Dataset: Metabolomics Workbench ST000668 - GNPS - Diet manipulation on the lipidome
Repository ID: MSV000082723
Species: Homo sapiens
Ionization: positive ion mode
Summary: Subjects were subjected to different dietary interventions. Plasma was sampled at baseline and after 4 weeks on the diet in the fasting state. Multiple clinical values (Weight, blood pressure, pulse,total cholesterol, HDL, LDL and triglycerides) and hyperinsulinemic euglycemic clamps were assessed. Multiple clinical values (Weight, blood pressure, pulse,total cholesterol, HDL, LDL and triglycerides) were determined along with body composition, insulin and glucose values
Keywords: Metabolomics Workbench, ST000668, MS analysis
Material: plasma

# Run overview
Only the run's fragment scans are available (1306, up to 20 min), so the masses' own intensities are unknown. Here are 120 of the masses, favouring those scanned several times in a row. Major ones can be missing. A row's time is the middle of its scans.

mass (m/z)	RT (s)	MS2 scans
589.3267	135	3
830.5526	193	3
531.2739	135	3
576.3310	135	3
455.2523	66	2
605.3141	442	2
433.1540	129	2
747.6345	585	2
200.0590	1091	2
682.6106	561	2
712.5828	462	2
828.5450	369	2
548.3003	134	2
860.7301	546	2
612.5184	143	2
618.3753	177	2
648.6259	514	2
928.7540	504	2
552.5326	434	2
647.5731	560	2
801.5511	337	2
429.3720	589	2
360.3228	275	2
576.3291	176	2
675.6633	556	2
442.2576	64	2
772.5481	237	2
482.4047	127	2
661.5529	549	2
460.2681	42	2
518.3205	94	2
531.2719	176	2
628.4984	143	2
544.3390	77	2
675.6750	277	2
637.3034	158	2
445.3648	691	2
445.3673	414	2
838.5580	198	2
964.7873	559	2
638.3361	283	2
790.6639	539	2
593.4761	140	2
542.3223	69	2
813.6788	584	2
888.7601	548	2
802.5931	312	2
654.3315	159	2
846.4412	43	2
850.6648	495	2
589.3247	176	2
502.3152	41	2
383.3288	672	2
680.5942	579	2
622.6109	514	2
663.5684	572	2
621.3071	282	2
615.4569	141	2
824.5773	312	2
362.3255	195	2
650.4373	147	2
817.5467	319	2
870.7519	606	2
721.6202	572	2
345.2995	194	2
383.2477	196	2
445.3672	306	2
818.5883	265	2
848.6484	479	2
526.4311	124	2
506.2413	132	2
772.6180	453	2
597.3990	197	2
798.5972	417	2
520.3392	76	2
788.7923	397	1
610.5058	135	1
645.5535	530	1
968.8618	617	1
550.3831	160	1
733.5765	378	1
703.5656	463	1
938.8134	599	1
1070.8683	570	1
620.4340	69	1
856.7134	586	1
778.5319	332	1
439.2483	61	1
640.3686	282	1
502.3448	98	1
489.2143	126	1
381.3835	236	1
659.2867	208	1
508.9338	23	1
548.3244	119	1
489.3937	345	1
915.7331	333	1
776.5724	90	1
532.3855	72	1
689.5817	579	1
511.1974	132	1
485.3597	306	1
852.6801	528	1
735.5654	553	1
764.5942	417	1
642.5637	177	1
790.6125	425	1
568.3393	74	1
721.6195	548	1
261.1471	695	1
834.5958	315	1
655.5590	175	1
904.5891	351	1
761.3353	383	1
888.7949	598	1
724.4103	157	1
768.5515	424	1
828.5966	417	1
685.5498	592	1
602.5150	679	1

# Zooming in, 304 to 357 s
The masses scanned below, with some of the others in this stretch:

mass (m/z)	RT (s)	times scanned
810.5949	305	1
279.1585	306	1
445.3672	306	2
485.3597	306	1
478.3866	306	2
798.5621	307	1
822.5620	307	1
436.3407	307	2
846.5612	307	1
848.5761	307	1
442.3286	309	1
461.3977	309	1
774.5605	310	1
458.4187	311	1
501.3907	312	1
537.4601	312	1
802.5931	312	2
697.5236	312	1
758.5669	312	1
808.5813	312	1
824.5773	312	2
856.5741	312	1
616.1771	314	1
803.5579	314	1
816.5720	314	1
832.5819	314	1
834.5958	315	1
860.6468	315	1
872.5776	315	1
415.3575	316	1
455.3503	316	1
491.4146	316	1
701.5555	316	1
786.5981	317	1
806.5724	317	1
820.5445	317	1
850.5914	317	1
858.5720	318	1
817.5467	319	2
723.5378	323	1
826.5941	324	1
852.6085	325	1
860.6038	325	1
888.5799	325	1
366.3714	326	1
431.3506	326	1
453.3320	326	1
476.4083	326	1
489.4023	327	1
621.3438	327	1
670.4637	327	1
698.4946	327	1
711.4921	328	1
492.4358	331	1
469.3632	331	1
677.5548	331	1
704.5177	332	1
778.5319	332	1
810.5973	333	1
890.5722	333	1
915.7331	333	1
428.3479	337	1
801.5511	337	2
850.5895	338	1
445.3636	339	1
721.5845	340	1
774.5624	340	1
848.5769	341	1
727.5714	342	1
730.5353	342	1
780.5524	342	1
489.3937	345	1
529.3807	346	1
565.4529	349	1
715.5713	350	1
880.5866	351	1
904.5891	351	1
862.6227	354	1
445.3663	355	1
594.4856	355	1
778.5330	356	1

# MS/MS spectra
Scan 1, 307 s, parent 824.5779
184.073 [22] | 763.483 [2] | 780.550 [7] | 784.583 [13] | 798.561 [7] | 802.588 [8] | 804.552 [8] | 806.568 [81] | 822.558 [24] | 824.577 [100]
Likely formula C46H82NO9P ([M+H]+, ion C46H83NO9P+). This scan alone may not settle the call. Estimated probability 0.84.
Assigned peaks:
- 184.073 = C5H15NO4P+
- 780.550 = C44H79NO8P+
- 798.561 = C44H81NO9P+
- 806.568 = C46H81NO8P+
- 824.577 = C46H83NO9P+ (precursor)

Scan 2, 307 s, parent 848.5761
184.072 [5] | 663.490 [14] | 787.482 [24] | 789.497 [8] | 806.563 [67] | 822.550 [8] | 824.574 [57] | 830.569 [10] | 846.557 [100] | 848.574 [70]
Best ion formula, uncertain: C46H84NNaO9P+.

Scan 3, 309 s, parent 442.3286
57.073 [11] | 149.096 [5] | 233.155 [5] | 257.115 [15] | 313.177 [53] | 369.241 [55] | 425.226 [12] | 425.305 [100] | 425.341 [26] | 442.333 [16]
Ion formula C28H44NO3+; adduct and structure open. Estimated probability 0.98.
Assigned peaks:
- 149.096 = C10H13O+
- 257.115 = C16H17O3+
- 369.241 = C24H33O3+
- 425.305 = C28H41O3+
- 442.333 = C28H44NO3+ (precursor)

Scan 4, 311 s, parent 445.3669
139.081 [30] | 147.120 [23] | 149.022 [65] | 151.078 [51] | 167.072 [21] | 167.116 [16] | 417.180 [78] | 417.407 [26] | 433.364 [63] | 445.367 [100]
Ion formula C29H49O3+; adduct and structure open. This scan alone may not settle the call. Much of the strong signal is not assigned to this ion.

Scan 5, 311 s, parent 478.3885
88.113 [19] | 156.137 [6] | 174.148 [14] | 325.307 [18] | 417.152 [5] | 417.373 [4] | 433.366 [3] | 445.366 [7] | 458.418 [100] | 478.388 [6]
Ion formula C29H52NO4+; adduct and structure open. This scan alone may not settle the call. Much of the strong signal is not assigned to this ion.

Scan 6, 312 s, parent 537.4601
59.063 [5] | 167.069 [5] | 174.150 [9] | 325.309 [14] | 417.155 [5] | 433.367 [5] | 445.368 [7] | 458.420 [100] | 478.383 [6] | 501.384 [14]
Formula candidates: C32H61N2O4+, score 0.54. If C32H61N2O4+: fragments: 458.420 C27H56NO4+, 445.368 C29H49O3+, 433.367 C28H49O3+, 325.309 C21H41O2+, 167.069 C9H11O3+.

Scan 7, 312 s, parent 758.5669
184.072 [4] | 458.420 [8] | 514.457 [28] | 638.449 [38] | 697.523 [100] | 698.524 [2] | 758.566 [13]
Best ion formula, uncertain: C42H81NO8P+. This scan alone may not settle the call.

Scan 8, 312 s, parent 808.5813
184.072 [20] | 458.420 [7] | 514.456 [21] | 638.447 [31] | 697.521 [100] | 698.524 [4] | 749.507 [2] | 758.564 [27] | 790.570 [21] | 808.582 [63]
Likely formula C46H82NO8P ([M+H]+, ion C46H83NO8P+). This scan alone may not settle the call. Estimated probability 0.84.
Assigned peaks:
- 184.072 = C5H15NO4P+
- 458.420 = C27H56NO4+
- 697.521 = C43H72NO4P+•
- 758.564 = C42H81NO8P+
- 790.570 = C46H81NO7P+
- 808.582 = C46H83NO8P+ (precursor)

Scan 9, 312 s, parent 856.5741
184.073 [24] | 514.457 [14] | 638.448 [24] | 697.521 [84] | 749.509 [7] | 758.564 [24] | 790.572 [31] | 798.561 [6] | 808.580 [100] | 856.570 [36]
Tentatively the lipid Hex2Cer 32:1;O2 (C44H83NO13, [M+Na]+). Another ion of the same compound would help confirm this. Estimated probability 0.66.
Assigned peaks:
- 514.457 = C32H61NNaO2+
- 638.448 = C32H64NO11+
- 758.564 = C38H80NO13+
- 808.580 = C42H82NO13+
- 856.570 = C44H83NNaO13+ (precursor)

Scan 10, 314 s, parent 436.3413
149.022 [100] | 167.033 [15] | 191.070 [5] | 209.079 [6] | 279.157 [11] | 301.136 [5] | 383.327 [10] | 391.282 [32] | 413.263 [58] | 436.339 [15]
Likely formula C26H42O4 ([M+NH4]+, ion C26H46NO4+). This scan alone may not settle the call. Estimated probability 0.88.
Assigned peaks:
- 149.022 = C8H5O3+
- 167.033 = C8H7O4+
- 191.070 = C11H11O3+
- 209.079 = C11H13O4+
- 279.157 = C16H23O4+
- 391.282 = C24H39O4+
- 436.339 = C26H46NO4+ (precursor)

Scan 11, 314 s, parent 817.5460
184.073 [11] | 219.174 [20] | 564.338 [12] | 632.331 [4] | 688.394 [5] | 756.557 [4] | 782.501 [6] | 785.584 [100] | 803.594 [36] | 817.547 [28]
Best ion formula, uncertain: C48H73N4O7+. This scan alone may not settle the call. Much of the strong signal is not assigned to this ion.

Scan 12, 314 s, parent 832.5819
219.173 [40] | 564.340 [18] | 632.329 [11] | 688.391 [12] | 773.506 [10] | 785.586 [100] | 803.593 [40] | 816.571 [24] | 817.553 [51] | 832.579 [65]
Best ion formula, uncertain: C48H83NO8P+.

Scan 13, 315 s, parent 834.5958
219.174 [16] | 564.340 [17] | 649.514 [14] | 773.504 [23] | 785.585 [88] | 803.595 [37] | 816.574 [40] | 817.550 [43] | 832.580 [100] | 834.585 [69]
Appears at about the same time as scan 9, and the two masses fit one molecule, C44H83NO13, as [M+Na]+ there and [M+H]+ here. The ion is then C44H84NO13+.

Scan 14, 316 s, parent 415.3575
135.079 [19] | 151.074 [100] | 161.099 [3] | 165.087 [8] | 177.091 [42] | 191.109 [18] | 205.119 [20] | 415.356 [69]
Best ion formula, uncertain: C28H47O2+. This scan alone may not settle the call. Much of the strong signal is not assigned to this ion.

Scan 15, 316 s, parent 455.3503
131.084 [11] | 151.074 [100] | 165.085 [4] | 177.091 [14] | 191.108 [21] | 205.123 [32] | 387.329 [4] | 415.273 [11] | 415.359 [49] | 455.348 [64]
Best ion formula, uncertain: C30H47O3+. Estimated probability 0.84.
Candidates for C30H46O3 [M+H]+, with the chance of each:
- 0.07 CC(=CCCC(C)=CCCC(C)(O)CCc1c(C)c(O)c(C)c(C)c1O)CCC=C1CCC1
- 0.04 CC(C)C1=C2C3CCC4C5(C)CCC(O)C(C)(C)C5CCC4(C)C3(C)CCC2(C)C(=O)C1=O
- 0.03 CCC(=CCCC(C)=CCCC(C)=CCCC1(C)CCc2c(C)c(O)c(C)c(C)c2O1)CO
- 0.86 not listed
Assigned peaks:
- 131.084 = C10H11+
- 151.074 = C9H11O2+
- 177.091 = C11H13O2+
- 205.123 = C13H17O2+
- 455.348 = C30H47O3+ (precursor)

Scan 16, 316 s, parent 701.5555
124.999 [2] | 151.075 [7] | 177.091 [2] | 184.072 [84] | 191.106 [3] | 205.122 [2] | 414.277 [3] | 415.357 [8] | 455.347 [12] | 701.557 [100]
Fragments are those of a sphingomyelin. Mass fits SM 34:2;O2, C39H77N2O6P, as [M+H]+. Sum composition; the individual chains are not resolved.
Assigned peaks:
- 151.075 = C9H11O2+
- 184.072 = C5H15NO4P+
- 701.557 = C39H78N2O6P+ (precursor)

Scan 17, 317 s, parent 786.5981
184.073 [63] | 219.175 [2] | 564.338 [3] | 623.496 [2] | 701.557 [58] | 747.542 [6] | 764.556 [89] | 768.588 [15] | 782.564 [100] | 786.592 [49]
[M+H]+ of PC 36:2, C44H84NO8P (rule-based lipid annotation). Sum composition; the individual chains are not resolved.
Assigned peaks:
- 184.073 = C5H15NO4P+
- 768.588 = C44H83NO7P+
- 786.592 = C44H85NO8P+ (precursor)

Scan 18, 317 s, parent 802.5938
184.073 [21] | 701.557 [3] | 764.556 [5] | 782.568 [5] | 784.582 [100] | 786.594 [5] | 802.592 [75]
Tentatively the lipid PC 36:2;O (C44H84NO9P, [M+H]+). Estimated probability 0.59.
Assigned peaks:
- 184.073 = C5H15NO4P+
- 784.582 = C44H83NO8P+
- 802.592 = C44H85NO9P+ (precursor)

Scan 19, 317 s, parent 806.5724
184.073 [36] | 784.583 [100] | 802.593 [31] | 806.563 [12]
Appears at about the same time as scan 1, and the two masses fit one molecule, C46H82NO9P, as [M+H]+ there and [M+H-H2O]+ here. The ion is then C46H81NO8P+.

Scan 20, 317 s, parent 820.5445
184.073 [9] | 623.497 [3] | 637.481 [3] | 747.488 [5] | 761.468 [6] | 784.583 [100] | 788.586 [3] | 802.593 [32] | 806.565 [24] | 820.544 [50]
Best ion formula, uncertain: C46H79NO9P+. This scan alone may not settle the call. Much of the strong signal is not assigned to this ion.

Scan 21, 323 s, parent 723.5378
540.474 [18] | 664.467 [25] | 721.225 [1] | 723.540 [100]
Likely formula C39H77N2O6P ([M+Na]+, ion C39H77N2NaO6P+). Estimated probability 0.97. Class: Sphingolipids.
Assigned peaks:
- 664.467 = C36H68NNaO6P+
- 723.540 = C39H77N2NaO6P+ (precursor)

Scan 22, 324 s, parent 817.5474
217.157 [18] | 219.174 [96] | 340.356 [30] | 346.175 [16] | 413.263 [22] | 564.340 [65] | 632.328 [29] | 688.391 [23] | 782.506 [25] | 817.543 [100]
Likely formula C48H69N3O7 ([M+NH4]+, ion C48H73N4O7+). Estimated probability 0.73.
Candidates for C48H69N3O7 [M+NH4]+, with the chance of each:
- 0.12 CC(C)(C)c1cc(Cn2c(=O)n(Cc3cc(C(C)(C)C)c(O)c(C(C)(C)C)c3)c(=O)n(C(O)c3cc(C(C)(C)C)c(O)c(C(C)(C)C)c3)c2=O)cc(C(C)(C)C)c1O (in silico)
- 0.04 CC(C)(C)c1cc(Cn2c(=O)n(Cc3cc(C(C)(C)C)c(O)c(C(C)(C)C)c3)c(=O)n(Cc3cc(C(C)(C)C)c(O)c(C(C)(C)CO)c3)c2=O)cc(C(C)(C)C)c1O (in silico)
- 0.84 not listed
Assigned peaks:
- 217.157 = C15H21O+
- 219.174 = C15H23O+
- 340.356 = C22H46NO+
- 346.175 = C18H24N3O4+
- 413.263 = C21H37N2O6+
- 564.340 = C33H46N3O5+
- 632.328 = C36H46N3O7+
- 688.391 = C40H54N3O7+
- 782.506 = C48H68N3O6+
- 817.543 = C48H73N4O7+ (precursor)

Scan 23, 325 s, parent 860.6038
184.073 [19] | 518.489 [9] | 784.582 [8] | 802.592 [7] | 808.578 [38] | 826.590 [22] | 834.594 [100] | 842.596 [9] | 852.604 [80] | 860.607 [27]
Probably Hex2Cer 34:2;O2, C46H85NO13, as [M+H]+. This scan alone may not settle the call. Estimated probability 0.77.
Assigned peaks:
- 518.489 = C34H64NO2+
- 808.578 = C42H82NO13+
- 834.594 = C44H84NO13+
- 842.596 = C46H84NO12+
- 860.607 = C46H86NO13+ (precursor)

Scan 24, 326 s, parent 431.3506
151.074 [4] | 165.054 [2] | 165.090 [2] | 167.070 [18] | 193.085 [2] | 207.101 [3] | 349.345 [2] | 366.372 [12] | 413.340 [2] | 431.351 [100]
Likely formula C28H46O3 ([M+H]+, ion C28H47O3+). Estimated probability 0.72.
Candidates for C28H46O3 [M+H]+, with the chance of each:
- 0.25 CC(=CCC1=C(O)C(C)=C(C)C(=O)C1=O)CCCC(C)CCCC(C)CCCC(C)C
- 0.19 CC1=C(C)C2=C(CCC(C)(CCCC(C)CCCC(C)CCCC(C)C)O2)C(=O)C1=O
- 0.03 2-hexadecyl-2,7,8-trimethyl-3,4-dihydrochromene-5,6-dione, CCCCCCCCCCCCCCCCC1(C)CCC2=C(O1)C(C)=C(C)C(=O)C2=O
- 0.53 not listed
Assigned peaks:
- 151.074 = C9H11O2+
- 165.054 = C9H9O3+
- 165.090 = C10H13O2+
- 167.070 = C9H11O3+
- 193.085 = C11H13O3+
- 207.101 = C12H15O3+
- 349.345 = C24H45O+
- 413.340 = C28H45O2+
- 431.351 = C28H47O3+ (precursor)

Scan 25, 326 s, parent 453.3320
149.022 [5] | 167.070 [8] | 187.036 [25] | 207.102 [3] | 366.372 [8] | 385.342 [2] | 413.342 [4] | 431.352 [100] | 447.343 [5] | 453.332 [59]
Comes out with scan 24, and the two masses fit one molecule, C28H46O3, as [M+H]+ there and [M+Na]+ here. The ion is then C28H46NaO3+.

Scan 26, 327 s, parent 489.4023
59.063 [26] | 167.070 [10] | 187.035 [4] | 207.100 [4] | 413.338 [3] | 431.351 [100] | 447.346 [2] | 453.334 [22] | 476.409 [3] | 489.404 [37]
Formula candidates: C30H53N2O3+, score 0.36.

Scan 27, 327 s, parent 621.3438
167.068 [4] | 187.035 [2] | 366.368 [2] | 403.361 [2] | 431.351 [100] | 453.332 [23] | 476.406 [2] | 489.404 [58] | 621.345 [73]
Likely siloxane background ion. This scan alone may not settle the call. Estimated probability 0.92.

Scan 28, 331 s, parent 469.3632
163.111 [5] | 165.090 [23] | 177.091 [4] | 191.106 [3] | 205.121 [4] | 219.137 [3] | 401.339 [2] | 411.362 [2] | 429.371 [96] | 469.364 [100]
Likely formula C29H50O3 ([M+Na]+, ion C29H50NaO3+). Estimated probability 0.86.
Candidates for C29H50O3 [M+Na]+, with the chance of each:
- 0.15 Cc1c(O)c(C)c2c(c1CO)OC(C)(CCCC(C)CCCC(C)CCCC(C)C)CC2
- 0.10 13-hydroxy-alpha-tocopherol, Cc1c(C)c2c(c(C)c1O)CCC(C)(CCCC(C)CCCC(C)CCCC(C)CO)O2
- 0.09 Tocopherylquinone, CC1=C(C)C(=O)C(CCC(C)(O)CCCC(C)CCCC(C)CCCC(C)C)=C(C)C1=O
- 0.07 Cc1c(C)c2c(c(C)c1O)CCC(C)(CCCC(C)CCCC(C)CCCC(C)(C)O)O2
- 0.59 not listed
Assigned peaks:
- 163.111 = C11H15O+
- 165.090 = C10H13O2+
- 205.121 = C13H17O2+
- 469.364 = C29H50NaO3+ (precursor)

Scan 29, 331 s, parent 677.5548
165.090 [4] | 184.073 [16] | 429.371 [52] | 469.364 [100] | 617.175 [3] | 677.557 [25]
Probably SM 32:0;O2, C37H77N2O6P, as [M+H]+. This scan alone may not settle the call. Estimated probability 0.72.
Assigned peaks:
- 184.073 = C5H15NO4P+
- 469.364 = C24H54O6P+
- 677.557 = C37H78N2O6P+ (precursor)

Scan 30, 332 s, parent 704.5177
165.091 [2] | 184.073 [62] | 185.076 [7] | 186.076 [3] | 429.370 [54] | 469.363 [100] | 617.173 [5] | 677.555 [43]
[M+H]+ of PC 30:1, C38H74NO8P (rule-based lipid annotation). Sum composition; the individual chains are not resolved.
Assigned peaks:
- 184.073 = C5H15NO4P+
- 469.363 = C24H54O6P+

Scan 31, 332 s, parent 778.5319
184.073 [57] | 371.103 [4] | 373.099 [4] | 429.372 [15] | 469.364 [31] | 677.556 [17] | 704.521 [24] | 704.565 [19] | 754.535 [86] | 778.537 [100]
Fragments are those of a phosphatidylcholine. Mass fits PC 36:6, C44H76NO8P, as [M+H]+. Sum composition; the individual chains are not resolved.
Assigned peaks:
- 184.073 = C5H15NO4P+
- 371.103 = C20H20O5P+
- 429.372 = C29H49O2+
- 778.537 = C44H77NO8P+ (precursor)

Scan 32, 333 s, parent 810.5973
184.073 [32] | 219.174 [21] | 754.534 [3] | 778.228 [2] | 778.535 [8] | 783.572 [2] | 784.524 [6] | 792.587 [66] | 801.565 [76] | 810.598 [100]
Best ion formula, uncertain: C46H85NO8P+. Estimated probability 0.71.
Assigned peaks:
- 184.073 = C5H15NO4P+
- 219.174 = C15H23O+
- 792.587 = C46H83NO7P+
- 810.598 = C46H85NO8P+ (precursor)

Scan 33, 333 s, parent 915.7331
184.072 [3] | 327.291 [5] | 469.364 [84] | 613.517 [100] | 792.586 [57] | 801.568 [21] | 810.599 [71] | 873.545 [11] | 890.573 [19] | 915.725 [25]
Elutes with scan 28, and together they fit one molecule, C29H50O3, as [M+Na]+ there and [2M+Na]+ here. That would make the ion C58H100NaO6+.
Assigned peaks:
- 327.291 = C20H39O3+

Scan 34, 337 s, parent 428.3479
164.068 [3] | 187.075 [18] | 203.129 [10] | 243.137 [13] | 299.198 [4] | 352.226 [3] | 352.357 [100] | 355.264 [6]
Formula candidates: C28H46NO2+, score 0.35.

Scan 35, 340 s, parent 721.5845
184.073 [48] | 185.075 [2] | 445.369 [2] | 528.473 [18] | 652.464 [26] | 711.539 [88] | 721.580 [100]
Best ion formula, uncertain: C39H82N2O7P+. This scan alone may not settle the call.

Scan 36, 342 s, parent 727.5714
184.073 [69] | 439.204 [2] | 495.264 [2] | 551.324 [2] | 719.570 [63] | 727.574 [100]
sphingomyelin; SM 36:3;O2; C41H79N2O6P; [M+H]+. Only the total of carbons and double bonds is known.
Assigned peaks:
- 184.073 = C5H15NO4P+
- 727.574 = C41H80N2O6P+ (precursor)

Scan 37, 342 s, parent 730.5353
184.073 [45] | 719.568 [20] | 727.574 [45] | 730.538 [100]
PC 32:2, C40H76NO8P, [M+H]+; phosphatidylcholine by its class-specific fragments.
Assigned peaks:
- 184.073 = C5H15NO4P+
- 730.538 = C40H77NO8P+ (precursor)

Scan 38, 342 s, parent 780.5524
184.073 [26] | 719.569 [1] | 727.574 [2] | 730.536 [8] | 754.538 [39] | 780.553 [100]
Lipid: PC 36:5 (C44H78NO8P, [M+H]+).
Assigned peaks:
- 184.073 = C5H15NO4P+
- 730.536 = C40H77NO8P+
- 754.538 = C42H77NO8P+
- 780.553 = C44H79NO8P+ (precursor)

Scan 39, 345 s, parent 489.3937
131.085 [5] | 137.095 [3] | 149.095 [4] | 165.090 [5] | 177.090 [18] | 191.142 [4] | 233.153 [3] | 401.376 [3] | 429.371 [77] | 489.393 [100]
Ion formula C31H53O4+; adduct and structure open. Estimated probability 0.98.
Assigned peaks:
- 131.085 = C10H11+
- 137.095 = C9H13O+
- 149.095 = C10H13O+
- 165.090 = C10H13O2+
- 177.090 = C11H13O2+
- 191.142 = C13H19O+
- 401.376 = C28H49O+
- 429.371 = C29H49O2+
- 489.393 = C31H53O4+ (precursor)

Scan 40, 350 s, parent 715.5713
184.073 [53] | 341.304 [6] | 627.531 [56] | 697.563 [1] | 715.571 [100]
[M+H]+ of SM 35:2;O2, C40H79N2O6P (rule-based lipid annotation).
Assigned peaks:
- 184.073 = C5H15NO4P+
- 341.304 = C21H41O3+
- 715.571 = C40H80N2O6P+ (precursor)

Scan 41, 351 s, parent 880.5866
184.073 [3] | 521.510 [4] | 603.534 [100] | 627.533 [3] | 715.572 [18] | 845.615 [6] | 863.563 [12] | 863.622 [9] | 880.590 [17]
phosphatidylinositol; PI 36:2; C45H83O13P; [M+NH4]+. Only the total of carbons and double bonds is known.
Assigned peaks:
- 603.534 = C39H71O4+
- 715.572 = C41H79O9+
- 863.563 = C45H84O13P+
- 880.590 = C45H87NO13P+ (precursor)

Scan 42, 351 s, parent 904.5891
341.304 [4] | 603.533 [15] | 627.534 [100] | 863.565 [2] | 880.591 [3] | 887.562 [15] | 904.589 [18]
phosphatidylinositol; PI 38:4; C47H83O13P; [M+NH4]+. Sum composition; the individual chains are not resolved.
Assigned peaks:
- 341.304 = C21H41O3+
- 603.533 = C39H71O4+
- 627.534 = C41H71O4+
- 887.562 = C47H84O13P+
- 904.589 = C47H87NO13P+ (precursor)

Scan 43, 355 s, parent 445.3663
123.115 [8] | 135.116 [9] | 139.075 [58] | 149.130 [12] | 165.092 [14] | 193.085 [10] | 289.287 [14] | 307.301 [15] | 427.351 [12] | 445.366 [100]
Ion formula C29H49O3+; adduct and structure open. Estimated probability 0.98.
Assigned peaks:
- 135.116 = C10H15+
- 139.075 = C8H11O2+
- 193.085 = C11H13O3+
- 289.287 = C21H37+
- 307.301 = C21H39O+
- 445.366 = C29H49O3+ (precursor)

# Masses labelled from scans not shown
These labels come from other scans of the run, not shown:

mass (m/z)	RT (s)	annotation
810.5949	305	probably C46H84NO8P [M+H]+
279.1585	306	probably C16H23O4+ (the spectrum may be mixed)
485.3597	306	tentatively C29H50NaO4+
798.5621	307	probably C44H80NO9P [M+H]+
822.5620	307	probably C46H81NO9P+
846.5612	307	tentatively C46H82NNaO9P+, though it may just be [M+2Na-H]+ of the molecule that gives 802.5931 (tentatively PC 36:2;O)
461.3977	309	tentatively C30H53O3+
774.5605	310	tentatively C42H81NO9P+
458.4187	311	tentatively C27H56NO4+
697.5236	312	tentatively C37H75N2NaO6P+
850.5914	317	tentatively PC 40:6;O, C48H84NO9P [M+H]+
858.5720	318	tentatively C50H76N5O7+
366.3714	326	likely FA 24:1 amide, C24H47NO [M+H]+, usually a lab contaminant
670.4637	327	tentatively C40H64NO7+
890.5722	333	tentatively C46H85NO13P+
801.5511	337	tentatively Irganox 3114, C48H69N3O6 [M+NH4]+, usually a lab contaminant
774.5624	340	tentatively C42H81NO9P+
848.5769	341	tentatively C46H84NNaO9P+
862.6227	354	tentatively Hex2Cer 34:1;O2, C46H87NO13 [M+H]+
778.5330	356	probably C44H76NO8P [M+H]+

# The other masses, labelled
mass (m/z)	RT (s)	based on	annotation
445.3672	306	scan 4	probably C29H49O3+ (the spectrum may be mixed)
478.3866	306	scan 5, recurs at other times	probably C29H52NO4+ (the spectrum may be mixed) (perhaps background, or a peak's tail)
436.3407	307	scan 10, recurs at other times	probably C26H42O4 [M+NH4]+ (perhaps background, or a peak's tail)
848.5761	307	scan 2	tentatively C46H84NNaO9P+
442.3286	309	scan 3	C28H44NO3+
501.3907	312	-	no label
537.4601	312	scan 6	no label
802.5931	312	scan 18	tentatively PC 36:2;O, C44H84NO9P [M+H]+
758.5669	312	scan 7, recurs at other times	tentatively C42H81NO8P+ (perhaps background, or a peak's tail)
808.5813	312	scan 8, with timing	probably C46H82NO8P [M+H]+, though it may just be [M+Na]+ of the molecule that gives 786.5981 (PC 36:2)
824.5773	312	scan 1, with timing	probably C46H82NO9P [M+H]+, though it may just be [M+Na]+ of the molecule that gives 802.5931 (tentatively PC 36:2;O)
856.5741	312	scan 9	tentatively Hex2Cer 32:1;O2, C44H83NO13 [M+Na]+
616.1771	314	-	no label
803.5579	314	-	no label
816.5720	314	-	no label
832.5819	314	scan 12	tentatively C48H83NO8P+
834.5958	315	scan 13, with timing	probably [M+H]+ of the molecule that gives 856.5741 (tentatively Hex2Cer 32:1;O2)
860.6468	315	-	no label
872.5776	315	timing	probably [M+Na]+ of the molecule that gives 850.5914 (tentatively PC 40:6;O)
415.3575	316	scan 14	tentatively C28H47O2+ (the spectrum may be mixed)
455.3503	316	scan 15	tentatively C30H47O3+
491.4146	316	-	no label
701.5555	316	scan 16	SM 34:2;O2, C39H77N2O6P [M+H]+
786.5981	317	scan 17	PC 36:2, C44H84NO8P [M+H]+
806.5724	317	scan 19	tentatively C46H81NO8P+ (the spectrum may be mixed)
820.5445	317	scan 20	tentatively C46H79NO9P+ (the spectrum may be mixed)
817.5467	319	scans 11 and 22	probably C48H69N3O7 [M+NH4]+
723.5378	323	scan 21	probably C39H77N2O6P [M+Na]+
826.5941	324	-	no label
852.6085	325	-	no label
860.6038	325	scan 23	likely Hex2Cer 34:2;O2, C46H85NO13 [M+H]+
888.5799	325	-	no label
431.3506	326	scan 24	probably C28H46O3 [M+H]+
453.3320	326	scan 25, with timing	probably [M+Na]+ of the molecule that gives 431.3506 (C28H46O3)
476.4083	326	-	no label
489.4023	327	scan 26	no label
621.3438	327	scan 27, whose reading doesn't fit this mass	no label
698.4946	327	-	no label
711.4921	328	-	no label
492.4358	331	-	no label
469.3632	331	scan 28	probably C29H50O3 [M+Na]+
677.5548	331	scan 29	likely SM 32:0;O2, C37H77N2O6P [M+H]+
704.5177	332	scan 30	PC 30:1, C38H74NO8P [M+H]+
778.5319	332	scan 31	PC 36:6, C44H76NO8P [M+H]+
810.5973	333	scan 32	tentatively C46H85NO8P+
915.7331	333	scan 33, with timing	probably [2M+Na]+ of the molecule that gives 469.3632 (C29H50O3)
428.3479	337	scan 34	no label
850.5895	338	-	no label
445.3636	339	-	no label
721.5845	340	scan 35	tentatively C39H82N2O7P+
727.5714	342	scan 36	SM 36:3;O2, C41H79N2O6P [M+H]+
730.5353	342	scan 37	PC 32:2, C40H76NO8P [M+H]+
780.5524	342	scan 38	PC 36:5, C44H78NO8P [M+H]+
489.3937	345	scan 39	C31H53O4+
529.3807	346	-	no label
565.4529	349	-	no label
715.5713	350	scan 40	SM 35:2;O2, C40H79N2O6P [M+H]+
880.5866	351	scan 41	PI 36:2, C45H83O13P [M+NH4]+
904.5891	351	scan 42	PI 38:4, C47H83O13P [M+NH4]+
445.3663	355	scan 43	C29H49O3+
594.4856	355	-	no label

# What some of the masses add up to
- At 312 s, 2 masses probably come from one molecule, tentatively Hex2Cer 32:1;O2 (C44H83NO13): 856.5741 [M+Na]+ and 834.5958 [M+H]+.
- At 317 s, 2 masses probably come from one molecule, tentatively PC 40:6;O (C48H84NO9P): 850.5914 [M+H]+ and 872.5776 [M+Na]+.
- At 326 s, 2 masses probably come from one molecule, C28H46O3: 431.3506 [M+H]+ and 453.3320 [M+Na]+.
- At 331 s, 2 masses probably come from one molecule, C29H50O3: 469.3632 [M+Na]+ and 915.7331 [2M+Na]+.